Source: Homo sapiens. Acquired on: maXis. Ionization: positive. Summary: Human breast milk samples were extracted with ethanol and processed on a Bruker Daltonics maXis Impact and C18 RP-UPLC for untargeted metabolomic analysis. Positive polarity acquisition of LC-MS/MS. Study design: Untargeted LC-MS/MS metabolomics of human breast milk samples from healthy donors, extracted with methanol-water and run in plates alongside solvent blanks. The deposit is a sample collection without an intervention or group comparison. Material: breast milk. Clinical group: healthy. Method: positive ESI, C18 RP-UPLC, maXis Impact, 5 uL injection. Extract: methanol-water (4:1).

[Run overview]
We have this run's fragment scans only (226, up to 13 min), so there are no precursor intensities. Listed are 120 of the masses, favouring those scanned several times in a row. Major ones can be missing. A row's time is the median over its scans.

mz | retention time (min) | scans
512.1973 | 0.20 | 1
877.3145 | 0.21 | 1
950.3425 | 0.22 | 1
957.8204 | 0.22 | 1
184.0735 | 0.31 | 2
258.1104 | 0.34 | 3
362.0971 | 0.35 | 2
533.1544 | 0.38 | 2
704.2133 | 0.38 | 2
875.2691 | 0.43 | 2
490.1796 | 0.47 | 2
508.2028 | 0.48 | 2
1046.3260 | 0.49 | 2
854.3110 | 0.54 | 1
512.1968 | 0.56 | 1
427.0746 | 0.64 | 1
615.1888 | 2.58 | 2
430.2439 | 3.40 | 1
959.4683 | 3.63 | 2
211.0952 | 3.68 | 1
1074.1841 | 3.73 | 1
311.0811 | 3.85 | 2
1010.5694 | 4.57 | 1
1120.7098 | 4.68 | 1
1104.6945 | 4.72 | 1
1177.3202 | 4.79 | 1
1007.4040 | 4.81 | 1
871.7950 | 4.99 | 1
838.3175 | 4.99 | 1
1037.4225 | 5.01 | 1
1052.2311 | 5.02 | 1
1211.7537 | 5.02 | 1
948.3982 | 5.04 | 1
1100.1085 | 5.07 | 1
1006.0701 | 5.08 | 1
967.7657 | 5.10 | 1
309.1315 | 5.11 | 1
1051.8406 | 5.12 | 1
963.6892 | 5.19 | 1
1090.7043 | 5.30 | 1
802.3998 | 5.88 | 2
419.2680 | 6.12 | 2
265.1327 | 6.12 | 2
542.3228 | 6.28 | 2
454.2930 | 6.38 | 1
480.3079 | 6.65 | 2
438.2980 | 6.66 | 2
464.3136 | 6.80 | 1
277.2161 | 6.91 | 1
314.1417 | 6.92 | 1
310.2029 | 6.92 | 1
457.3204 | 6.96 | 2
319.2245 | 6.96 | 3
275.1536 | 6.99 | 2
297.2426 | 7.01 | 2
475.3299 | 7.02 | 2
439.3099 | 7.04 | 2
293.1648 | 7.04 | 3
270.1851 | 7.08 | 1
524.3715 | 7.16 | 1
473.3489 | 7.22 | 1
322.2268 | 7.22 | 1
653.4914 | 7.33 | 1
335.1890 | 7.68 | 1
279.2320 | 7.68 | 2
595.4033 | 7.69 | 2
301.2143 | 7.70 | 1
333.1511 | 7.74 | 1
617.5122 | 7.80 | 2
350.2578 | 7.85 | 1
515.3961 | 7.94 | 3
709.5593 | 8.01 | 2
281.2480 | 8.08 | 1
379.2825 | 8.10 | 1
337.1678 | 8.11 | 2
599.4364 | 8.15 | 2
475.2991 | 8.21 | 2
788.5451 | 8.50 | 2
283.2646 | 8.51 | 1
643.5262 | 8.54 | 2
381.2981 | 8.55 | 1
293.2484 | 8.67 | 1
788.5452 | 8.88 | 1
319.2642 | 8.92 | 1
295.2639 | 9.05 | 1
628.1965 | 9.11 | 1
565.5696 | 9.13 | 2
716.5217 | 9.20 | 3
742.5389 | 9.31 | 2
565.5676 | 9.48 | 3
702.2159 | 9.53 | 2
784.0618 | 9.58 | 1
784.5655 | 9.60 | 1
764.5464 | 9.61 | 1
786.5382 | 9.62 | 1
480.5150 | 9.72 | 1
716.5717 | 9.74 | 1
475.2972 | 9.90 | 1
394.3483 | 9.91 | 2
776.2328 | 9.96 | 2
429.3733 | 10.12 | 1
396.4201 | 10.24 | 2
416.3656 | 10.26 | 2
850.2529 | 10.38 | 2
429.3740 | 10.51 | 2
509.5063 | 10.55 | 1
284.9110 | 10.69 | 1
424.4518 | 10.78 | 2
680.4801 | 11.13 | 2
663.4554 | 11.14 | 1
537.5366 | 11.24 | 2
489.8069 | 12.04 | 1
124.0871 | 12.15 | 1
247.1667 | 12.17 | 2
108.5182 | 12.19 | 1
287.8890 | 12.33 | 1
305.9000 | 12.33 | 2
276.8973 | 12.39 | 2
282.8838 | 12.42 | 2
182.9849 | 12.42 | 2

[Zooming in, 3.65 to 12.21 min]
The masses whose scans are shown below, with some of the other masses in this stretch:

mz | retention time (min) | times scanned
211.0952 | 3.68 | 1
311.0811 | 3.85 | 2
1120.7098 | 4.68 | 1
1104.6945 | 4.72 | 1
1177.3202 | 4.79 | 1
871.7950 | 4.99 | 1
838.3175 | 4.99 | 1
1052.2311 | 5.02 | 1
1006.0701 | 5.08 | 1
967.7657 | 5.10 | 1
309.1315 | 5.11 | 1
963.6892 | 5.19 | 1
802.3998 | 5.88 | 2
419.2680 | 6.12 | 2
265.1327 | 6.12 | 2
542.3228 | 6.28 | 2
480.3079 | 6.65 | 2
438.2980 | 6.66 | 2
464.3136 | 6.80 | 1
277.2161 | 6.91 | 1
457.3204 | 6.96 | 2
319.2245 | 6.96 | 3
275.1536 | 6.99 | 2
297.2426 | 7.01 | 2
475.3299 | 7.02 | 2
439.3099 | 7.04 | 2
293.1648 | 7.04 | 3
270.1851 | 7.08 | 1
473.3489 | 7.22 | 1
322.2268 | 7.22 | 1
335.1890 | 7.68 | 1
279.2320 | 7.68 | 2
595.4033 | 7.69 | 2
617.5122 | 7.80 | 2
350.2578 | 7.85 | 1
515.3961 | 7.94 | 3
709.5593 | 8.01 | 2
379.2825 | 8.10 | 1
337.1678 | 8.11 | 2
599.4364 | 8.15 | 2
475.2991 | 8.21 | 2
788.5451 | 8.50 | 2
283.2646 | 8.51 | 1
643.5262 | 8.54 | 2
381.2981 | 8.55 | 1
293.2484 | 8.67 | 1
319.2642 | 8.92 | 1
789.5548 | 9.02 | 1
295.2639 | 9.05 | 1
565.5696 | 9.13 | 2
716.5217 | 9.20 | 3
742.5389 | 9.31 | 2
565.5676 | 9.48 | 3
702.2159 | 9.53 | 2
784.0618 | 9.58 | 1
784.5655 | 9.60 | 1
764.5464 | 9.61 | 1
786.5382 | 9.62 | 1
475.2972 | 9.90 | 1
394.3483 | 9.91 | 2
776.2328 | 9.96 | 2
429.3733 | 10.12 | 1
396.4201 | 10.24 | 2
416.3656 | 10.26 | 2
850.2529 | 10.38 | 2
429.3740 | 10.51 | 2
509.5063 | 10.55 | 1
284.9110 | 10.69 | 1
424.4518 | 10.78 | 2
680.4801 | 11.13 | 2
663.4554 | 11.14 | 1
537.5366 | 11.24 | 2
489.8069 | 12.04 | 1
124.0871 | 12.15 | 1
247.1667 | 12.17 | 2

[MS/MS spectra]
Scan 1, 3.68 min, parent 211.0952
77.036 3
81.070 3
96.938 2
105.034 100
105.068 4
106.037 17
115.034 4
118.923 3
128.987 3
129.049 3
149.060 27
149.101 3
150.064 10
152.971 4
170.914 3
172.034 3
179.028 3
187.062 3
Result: [M+H]+ of C11H14O4; best candidate, uncertain: 2-(2-Hydroxyethoxy)ethyl benzoate, O=C(OCCOCCO)c1ccccc1. A better scan would help confirm this. Estimated probability 0.69.
Assigned peaks: 105.034 C7H5O+; 149.060 C9H9O2+
Chance of each structure for C11H14O4 [M+H]+: 69% 2-(2-Hydroxyethoxy)ethyl benzoate, O=C(OCCOCCO)c1ccccc1; 31% not listed

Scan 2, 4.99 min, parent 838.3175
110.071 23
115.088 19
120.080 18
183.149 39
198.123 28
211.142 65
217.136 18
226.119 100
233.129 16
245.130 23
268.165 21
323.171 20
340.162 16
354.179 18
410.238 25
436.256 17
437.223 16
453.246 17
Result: Small ions: 120.080 C8H10N+.

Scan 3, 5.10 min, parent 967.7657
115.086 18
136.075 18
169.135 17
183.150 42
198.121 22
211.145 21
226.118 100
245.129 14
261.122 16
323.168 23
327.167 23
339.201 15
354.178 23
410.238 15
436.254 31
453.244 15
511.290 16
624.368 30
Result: Small ions: 115.086 C5H11N2O+.

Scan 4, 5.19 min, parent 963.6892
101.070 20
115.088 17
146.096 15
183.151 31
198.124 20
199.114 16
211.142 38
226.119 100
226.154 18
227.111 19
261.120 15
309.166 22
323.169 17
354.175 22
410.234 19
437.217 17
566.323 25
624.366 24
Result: Small ions: 146.096 C10H12N+.

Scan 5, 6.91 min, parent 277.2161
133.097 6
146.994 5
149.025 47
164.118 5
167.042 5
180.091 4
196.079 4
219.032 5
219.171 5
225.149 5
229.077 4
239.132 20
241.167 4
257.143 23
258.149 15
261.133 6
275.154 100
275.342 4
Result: Unassigned.

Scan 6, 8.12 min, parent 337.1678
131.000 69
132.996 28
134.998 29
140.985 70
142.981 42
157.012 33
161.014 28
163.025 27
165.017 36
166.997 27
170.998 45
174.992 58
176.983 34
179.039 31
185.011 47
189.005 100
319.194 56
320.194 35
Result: Reads as metal adduct ion. A better scan would help confirm this. Estimated probability 0.70.

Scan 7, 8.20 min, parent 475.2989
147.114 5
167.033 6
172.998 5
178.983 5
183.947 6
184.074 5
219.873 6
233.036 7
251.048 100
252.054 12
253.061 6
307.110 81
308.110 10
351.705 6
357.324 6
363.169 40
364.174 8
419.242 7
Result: C28H44O4P+; most likely C28H43O4P as [M+H]+. No structure assigned. Estimated probability 0.86. Likely class: Organic phosphoric acids and derivatives.
Assigned peaks: 233.036 C12H10O3P+; 251.048 C12H12O4P+; 252.054 C12H13O4P+•; 253.061 C12H14O4P+; 307.110 C16H20O4P+

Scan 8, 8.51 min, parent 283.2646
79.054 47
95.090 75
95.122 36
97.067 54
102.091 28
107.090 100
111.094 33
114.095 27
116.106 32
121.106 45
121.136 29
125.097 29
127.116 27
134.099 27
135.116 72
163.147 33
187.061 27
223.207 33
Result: Ion formula C18H35O2+; adduct and structure open. A better scan would help confirm this. Much of the strong signal is not assigned to this ion.

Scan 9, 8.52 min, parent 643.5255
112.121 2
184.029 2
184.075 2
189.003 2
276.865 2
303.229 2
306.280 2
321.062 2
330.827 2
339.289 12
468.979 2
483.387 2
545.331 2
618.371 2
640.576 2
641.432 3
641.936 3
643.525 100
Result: Ion formula probably C39H72NaO5+. A better scan would help confirm this.

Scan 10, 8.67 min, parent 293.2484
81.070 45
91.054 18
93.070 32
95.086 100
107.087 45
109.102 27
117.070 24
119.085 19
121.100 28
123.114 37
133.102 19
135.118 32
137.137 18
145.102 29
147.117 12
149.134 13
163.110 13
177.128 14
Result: A weak lead: FA 18:3 methyl ester, C19H32O2, [M+H]+. Estimated probability 0.51.
Assigned peaks: 81.070 C6H9+; 91.054 C7H7+; 93.070 C7H9+; 95.086 C7H11+; 109.102 C8H13+; 117.070 C9H9+; 119.085 C9H11+; 133.102 C10H13+; 145.102 C11H13+; 147.117 C11H15+; 177.128 C12H17O+

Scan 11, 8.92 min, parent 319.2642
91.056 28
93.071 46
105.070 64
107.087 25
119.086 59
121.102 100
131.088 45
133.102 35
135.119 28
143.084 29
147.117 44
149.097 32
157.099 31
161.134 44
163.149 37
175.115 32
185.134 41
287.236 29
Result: Ion formula probably C21H35O2+. A better scan would help confirm this.

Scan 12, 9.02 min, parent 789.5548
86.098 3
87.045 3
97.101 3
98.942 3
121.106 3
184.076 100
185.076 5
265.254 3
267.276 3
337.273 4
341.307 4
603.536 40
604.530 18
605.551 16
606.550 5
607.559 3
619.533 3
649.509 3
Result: A weak lead: SM 40:7;O4, C45H79N2O8P, [M+H-H2O]+. Estimated probability 0.59.
Assigned peaks: 184.076 C12H10NO+; 604.530 C38H70NO4+

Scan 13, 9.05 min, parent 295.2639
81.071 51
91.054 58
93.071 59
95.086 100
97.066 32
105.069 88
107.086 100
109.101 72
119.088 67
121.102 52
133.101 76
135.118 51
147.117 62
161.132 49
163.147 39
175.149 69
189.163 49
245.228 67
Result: Small ions: 109.101 C8H13+, 95.086 C7H11+, 91.054 C7H7+.

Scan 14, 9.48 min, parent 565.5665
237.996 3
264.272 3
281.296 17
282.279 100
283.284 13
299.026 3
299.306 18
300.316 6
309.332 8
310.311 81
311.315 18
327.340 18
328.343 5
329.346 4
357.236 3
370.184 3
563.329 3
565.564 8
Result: Likely N-[2-(hexadecanoylamino)ethyl]octadecanamide, CCCCCCCCCCCCCCCCCC(=O)NCCNC(=O)CCCCCCCCCCCCCCC or a close isomer (C36H72N2O2, [M+H]+). A better scan would help confirm this. Estimated probability 0.73.
Assigned peaks: 281.296 C18H37N2+; 282.279 C18H36NO+; 299.306 C18H39N2O+; 310.311 C20H40NO+; 565.564 precursor

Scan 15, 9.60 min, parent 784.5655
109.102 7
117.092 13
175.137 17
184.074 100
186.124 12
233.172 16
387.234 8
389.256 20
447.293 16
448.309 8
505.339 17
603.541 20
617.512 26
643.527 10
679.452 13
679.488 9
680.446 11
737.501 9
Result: Likely arachidonoyl monothiophosphatidylcholine, CCCCCC=CCC=CCC=CCC=CCCCC(=O)SC(COCCCCCCCCCCCCCCCC)COP(=O)(O)OCC[N+](C)(C)C or a close isomer (C44H83NO6PS, [M]+). A better scan would help confirm this. Estimated probability 0.78.
Assigned peaks: 117.092 C6H13O2+; 184.074 C5H15NO4P+; 447.293 C27H43O3S+; 679.488 C40H72O4PS+

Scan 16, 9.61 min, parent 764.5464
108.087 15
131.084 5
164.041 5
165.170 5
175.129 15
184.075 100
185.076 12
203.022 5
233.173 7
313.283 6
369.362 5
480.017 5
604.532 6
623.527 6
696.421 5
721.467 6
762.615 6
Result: Ion formula probably C40H79NO10P+. Estimated probability 0.78. Likely class: Glycerophospholipids. A better scan would help confirm this.
Assigned peaks: 184.075 C12H10NO+; 604.532 C38H70NO4+; 623.527 C38H71O6+

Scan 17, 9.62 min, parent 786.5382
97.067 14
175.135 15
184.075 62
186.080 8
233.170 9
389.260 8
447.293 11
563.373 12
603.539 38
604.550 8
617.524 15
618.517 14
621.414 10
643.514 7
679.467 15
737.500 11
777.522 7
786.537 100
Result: Ion formula probably C44H78NNaO7P+. Another ion of the same compound would help confirm this. Estimated probability 0.64.
Assigned peaks: 175.135 C12H17N+•; 184.075 C12H10NO+; 603.539 C42H69NO+•; 786.537 precursor

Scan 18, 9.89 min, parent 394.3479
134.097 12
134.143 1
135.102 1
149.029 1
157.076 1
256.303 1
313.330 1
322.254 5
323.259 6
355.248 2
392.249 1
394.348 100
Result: [M+H]+ of C28H43N; best candidate, uncertain: DODPA, CC(C)(C)CC(C)(C)c1ccc(Nc2ccc(C(C)(C)CC(C)(C)C)cc2)cc1. Estimated probability 0.69. Likely class: Benzene and substituted derivatives.
Assigned peaks: 134.097 C9H12N+; 322.254 C23H32N+; 323.259 C23H33N+•; 394.348 precursor
Chance of each structure for C28H43N [M+H]+: 69% DODPA, CC(C)(C)CC(C)(C)c1ccc(Nc2ccc(C(C)(C)CC(C)(C)C)cc2)cc1; 12% CCCCCC(C)(C)c1ccc(Nc2ccc(C(C)(C)CCCCC)cc2)cc1; 4% CCC(C)(C)C(C)(C)c1ccc(Nc2ccc(C(C)(C)C(C)(C)CC)cc2)cc1; 15% not listed

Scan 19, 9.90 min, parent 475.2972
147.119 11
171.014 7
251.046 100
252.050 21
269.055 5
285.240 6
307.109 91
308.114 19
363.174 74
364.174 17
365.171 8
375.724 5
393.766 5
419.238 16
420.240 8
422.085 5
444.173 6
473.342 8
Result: [M+H]+ of C28H43O4P; best candidate, uncertain: bis(2,4-ditert-butylphenyl) hydrogen phosphate, CC(C)(C)c1ccc(OP(=O)(O)Oc2ccc(C(C)(C)C)cc2C(C)(C)C)c(C(C)(C)C)c1. Estimated probability 0.54. Likely class: Organic phosphoric acids and derivatives. A better scan would help confirm this.
Assigned peaks: 251.046 C12H12O4P+; 307.109 C16H20O4P+; 363.174 C20H28O4P+
Chance of each structure for C28H43O4P [M+H]+: 54% bis(2,4-ditert-butylphenyl) hydrogen phosphate, CC(C)(C)c1ccc(OP(=O)(O)Oc2ccc(C(C)(C)C)cc2C(C)(C)C)c(C(C)(C)C)c1; 46% not listed

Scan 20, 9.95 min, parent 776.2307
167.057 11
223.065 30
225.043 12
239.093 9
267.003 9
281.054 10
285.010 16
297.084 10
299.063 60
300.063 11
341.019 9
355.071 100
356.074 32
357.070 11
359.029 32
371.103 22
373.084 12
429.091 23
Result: Reads as siloxane background ion. Estimated probability 0.95.

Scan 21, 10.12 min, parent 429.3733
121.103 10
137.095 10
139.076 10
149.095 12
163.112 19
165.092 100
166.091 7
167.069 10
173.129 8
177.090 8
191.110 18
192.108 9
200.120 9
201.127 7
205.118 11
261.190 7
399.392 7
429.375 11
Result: Ion formula C29H49O2+; adduct and structure open.

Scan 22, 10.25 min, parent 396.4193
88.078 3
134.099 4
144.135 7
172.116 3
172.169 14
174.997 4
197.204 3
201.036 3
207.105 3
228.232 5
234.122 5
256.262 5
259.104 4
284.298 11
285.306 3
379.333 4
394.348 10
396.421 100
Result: Ion formula probably C26H54NO+. A better scan would help confirm this.

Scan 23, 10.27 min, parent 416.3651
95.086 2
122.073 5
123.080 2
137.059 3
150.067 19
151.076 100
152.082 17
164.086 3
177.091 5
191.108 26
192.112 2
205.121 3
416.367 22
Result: Small ions: 151.076 C9H11O2+. Candidate ion formulas, none certain: C24H51NO2P+, score 0.13.

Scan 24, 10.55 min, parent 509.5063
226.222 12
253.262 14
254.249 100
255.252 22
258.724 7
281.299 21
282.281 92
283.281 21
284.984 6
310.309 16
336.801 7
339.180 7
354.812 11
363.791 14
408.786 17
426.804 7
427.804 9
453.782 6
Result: Ion formula probably C32H65N2O2+. A better scan would help confirm this. Estimated probability 0.76.
Assigned peaks: 254.249 C16H32NO+; 282.281 C18H36NO+; 310.309 C20H40NO+

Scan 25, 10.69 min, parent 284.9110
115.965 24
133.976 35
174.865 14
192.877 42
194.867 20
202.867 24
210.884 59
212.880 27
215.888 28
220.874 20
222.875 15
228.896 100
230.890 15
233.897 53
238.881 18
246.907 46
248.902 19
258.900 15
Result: Reads as inorganic or metal-containing ion. Estimated probability 0.80.

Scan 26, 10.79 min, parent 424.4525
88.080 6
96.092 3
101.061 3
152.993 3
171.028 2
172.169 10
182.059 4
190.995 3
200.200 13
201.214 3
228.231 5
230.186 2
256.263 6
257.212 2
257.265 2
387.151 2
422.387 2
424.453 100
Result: Ion formula C28H58NO+; adduct and structure open. A better scan would help confirm this.

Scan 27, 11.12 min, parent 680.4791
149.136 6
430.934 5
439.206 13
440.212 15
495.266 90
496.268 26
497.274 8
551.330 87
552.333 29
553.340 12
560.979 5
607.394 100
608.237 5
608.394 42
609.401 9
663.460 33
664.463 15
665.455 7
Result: Likely Tris(2,4-di-tert-butylphenyl)phosphate, CC(C)(C)c1ccc(OP(=O)(Oc2ccc(C(C)(C)C)cc2C(C)(C)C)Oc2ccc(C(C)(C)C)cc2C(C)(C)C)c(C(C)(C)C)c1 (C42H63O4P, [M+NH4]+). Estimated probability 0.80. Likely class: Organic phosphoric acids and derivatives.
Assigned peaks: 439.206 C26H32O4P+; 440.212 C26H33O4P+•; 495.266 C30H40O4P+; 551.330 C34H48O4P+; 607.394 C38H56O4P+
Chance of each structure for C42H63O4P [M+NH4]+: 80% Tris(2,4-di-tert-butylphenyl)phosphate, CC(C)(C)c1ccc(OP(=O)(Oc2ccc(C(C)(C)C)cc2C(C)(C)C)Oc2ccc(C(C)(C)C)cc2C(C)(C)C)c(C(C)(C)C)c1; 20% not listed

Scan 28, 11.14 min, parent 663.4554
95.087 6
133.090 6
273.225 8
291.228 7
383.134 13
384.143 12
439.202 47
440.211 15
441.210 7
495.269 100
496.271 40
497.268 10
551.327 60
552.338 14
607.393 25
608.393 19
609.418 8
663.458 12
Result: Elutes with scan 27, and the two masses fit one molecule, C42H63O4P, as [M+NH4]+ there and [M+H]+ here. Likely Tris(2,4-di-tert-butylphenyl)phosphate, CC(C)(C)c1ccc(OP(=O)(Oc2ccc(C(C)(C)C)cc2C(C)(C)C)Oc2ccc(C(C)(C)C)cc2C(C)(C)C)c(C(C)(C)C)c1 (C42H63O4P, [M+H]+). Estimated probability 0.82. Likely class: Organic phosphoric acids and derivatives.
Assigned peaks: 439.202 C26H32O4P+; 440.211 C26H33O4P+•; 551.327 C34H48O4P+; 552.338 C34H49O4P+•; 607.393 C38H56O4P+; 663.458 precursor
Chance of each structure for C42H63O4P [M+H]+: 82% Tris(2,4-di-tert-butylphenyl)phosphate, CC(C)(C)c1ccc(OP(=O)(Oc2ccc(C(C)(C)C)cc2C(C)(C)C)Oc2ccc(C(C)(C)C)cc2C(C)(C)C)c(C(C)(C)C)c1; 18% not listed

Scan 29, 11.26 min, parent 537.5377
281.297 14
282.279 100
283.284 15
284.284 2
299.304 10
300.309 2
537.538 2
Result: Tentatively N-[2-(hexadecanoylamino)ethyl]hexadecanamide, CCCCCCCCCCCCCCCC(=O)NCCNC(=O)CCCCCCCCCCCCCCC or a related isomer (C34H68N2O2, [M+H]+). A better scan would help confirm this. Estimated probability 0.67.
Assigned peaks: 282.279 C18H36NO+; 537.538 precursor

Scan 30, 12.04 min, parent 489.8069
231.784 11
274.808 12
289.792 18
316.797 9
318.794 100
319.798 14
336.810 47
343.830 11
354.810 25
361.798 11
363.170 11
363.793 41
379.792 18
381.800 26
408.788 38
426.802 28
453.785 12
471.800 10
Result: Reads as inorganic or metal-containing ion. Estimated probability 0.80.

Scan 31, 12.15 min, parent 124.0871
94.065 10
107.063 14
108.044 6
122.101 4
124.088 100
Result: C6H10N3+; most likely C6H9N3 as [M+H]+. No structure assigned.

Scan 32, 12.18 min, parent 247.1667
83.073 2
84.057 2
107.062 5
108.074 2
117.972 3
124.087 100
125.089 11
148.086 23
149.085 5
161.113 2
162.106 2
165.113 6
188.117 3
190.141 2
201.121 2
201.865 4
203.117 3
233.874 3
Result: Elutes with scan 31, and together they fit one molecule, C6H9N3, as [M+H]+ there and [2M+H]+ here. That would make the ion C12H19N6+.
Assigned peaks: 124.087 C6H10N3+; 148.086 C8H10N3+; 165.113 C8H13N4+

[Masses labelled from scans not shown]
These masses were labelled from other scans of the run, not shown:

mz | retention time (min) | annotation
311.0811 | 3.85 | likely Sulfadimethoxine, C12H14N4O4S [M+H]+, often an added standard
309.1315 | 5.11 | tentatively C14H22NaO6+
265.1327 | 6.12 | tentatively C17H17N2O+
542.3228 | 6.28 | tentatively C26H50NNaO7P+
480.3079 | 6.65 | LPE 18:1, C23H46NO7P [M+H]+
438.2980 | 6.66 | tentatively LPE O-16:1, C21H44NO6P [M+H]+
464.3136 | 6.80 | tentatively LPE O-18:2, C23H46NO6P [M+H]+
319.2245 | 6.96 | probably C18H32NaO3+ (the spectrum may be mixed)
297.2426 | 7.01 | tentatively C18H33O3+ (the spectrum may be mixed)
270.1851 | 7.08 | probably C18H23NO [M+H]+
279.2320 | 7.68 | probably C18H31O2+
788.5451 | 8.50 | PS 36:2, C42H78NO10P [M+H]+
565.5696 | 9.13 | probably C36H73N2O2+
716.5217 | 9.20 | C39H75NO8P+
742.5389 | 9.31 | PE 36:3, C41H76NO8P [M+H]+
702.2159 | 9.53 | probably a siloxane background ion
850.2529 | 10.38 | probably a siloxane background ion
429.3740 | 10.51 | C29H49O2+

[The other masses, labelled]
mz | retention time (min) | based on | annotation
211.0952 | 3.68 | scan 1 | tentatively 2-(2-Hydroxyethoxy)ethyl benzoate, C11H14O4 [M+H]+, usually a lab contaminant
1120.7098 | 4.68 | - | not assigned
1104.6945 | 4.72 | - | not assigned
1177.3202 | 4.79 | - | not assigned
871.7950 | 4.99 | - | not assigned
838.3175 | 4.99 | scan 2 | not assigned
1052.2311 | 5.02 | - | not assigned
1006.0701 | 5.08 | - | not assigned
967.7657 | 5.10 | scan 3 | not assigned
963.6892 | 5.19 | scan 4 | not assigned
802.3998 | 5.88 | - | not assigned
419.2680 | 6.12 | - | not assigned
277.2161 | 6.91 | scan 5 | not assigned
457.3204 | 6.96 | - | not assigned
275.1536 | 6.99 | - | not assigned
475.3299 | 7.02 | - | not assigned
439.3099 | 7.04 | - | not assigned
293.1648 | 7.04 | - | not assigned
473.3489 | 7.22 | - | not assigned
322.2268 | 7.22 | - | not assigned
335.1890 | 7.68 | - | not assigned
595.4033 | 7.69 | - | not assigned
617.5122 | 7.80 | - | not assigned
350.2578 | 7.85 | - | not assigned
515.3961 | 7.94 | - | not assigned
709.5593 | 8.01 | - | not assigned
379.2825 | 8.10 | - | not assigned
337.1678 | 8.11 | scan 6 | probably a metal adduct ion
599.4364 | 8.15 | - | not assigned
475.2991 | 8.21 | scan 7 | probably C28H43O4P [M+H]+
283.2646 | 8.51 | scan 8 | probably C18H35O2+ (the spectrum may be mixed)
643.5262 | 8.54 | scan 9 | tentatively C39H72NaO5+
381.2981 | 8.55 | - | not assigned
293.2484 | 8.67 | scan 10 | tentatively FA 18:3 methyl ester, C19H32O2 [M+H]+
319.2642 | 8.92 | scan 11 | tentatively C21H35O2+
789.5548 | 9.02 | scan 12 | tentatively SM 40:7;O4, C45H79N2O8P [M+H-H2O]+
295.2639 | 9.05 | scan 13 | not assigned
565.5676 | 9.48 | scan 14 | likely N-[2-(hexadecanoylamino)ethyl]octadecanamide or an isomer, C36H72N2O2 [M+H]+, usually a lab contaminant
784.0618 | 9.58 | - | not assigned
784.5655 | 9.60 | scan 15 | likely arachidonoyl monothiophosphatidylcholine or an isomer, C44H83NO6PS [M]+
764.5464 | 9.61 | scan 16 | tentatively C40H79NO10P+
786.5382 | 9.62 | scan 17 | tentatively C44H78NNaO7P+
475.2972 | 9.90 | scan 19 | tentatively bis(2,4-ditert-butylphenyl) hydrogen phosphate, C28H43O4P [M+H]+, usually a lab contaminant
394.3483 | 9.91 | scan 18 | tentatively DODPA, C28H43N [M+H]+, usually a lab contaminant
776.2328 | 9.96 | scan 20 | probably a siloxane background ion
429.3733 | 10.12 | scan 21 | probably C29H49O2+
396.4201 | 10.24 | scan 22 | tentatively C26H54NO+
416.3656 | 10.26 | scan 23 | not assigned
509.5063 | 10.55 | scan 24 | tentatively C32H65N2O2+
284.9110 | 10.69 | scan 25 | probably an inorganic or metal-containing ion
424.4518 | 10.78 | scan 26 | probably C28H58NO+
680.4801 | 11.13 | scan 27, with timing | probably [M+NH4]+ of the molecule that gives 663.4554 (likely Tris(2,4-di-tert-butylphenyl)phosphate), usually a lab contaminant
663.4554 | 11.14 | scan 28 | likely Tris(2,4-di-tert-butylphenyl)phosphate, C42H63O4P [M+H]+, usually a lab contaminant
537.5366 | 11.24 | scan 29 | tentatively N-[2-(hexadecanoylamino)ethyl]hexadecanamide or an isomer, C34H68N2O2 [M+H]+, usually a lab contaminant
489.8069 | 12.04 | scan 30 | probably an inorganic or metal-containing ion
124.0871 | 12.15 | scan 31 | probably C6H9N3 [M+H]+
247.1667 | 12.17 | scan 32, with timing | probably [2M+H]+ of the molecule that gives 124.0871 (C6H9N3)

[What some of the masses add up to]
- At 11.14 min, 2 masses probably come from one molecule, likely Tris(2,4-di-tert-butylphenyl)phosphate (C42H63O4P), usually a lab contaminant: 663.4554 [M+H]+ and 680.4801 [M+NH4]+.
- At 12.15 min, 2 masses probably come from one molecule, C6H9N3: 124.0871 [M+H]+ and 247.1667 [2M+H]+.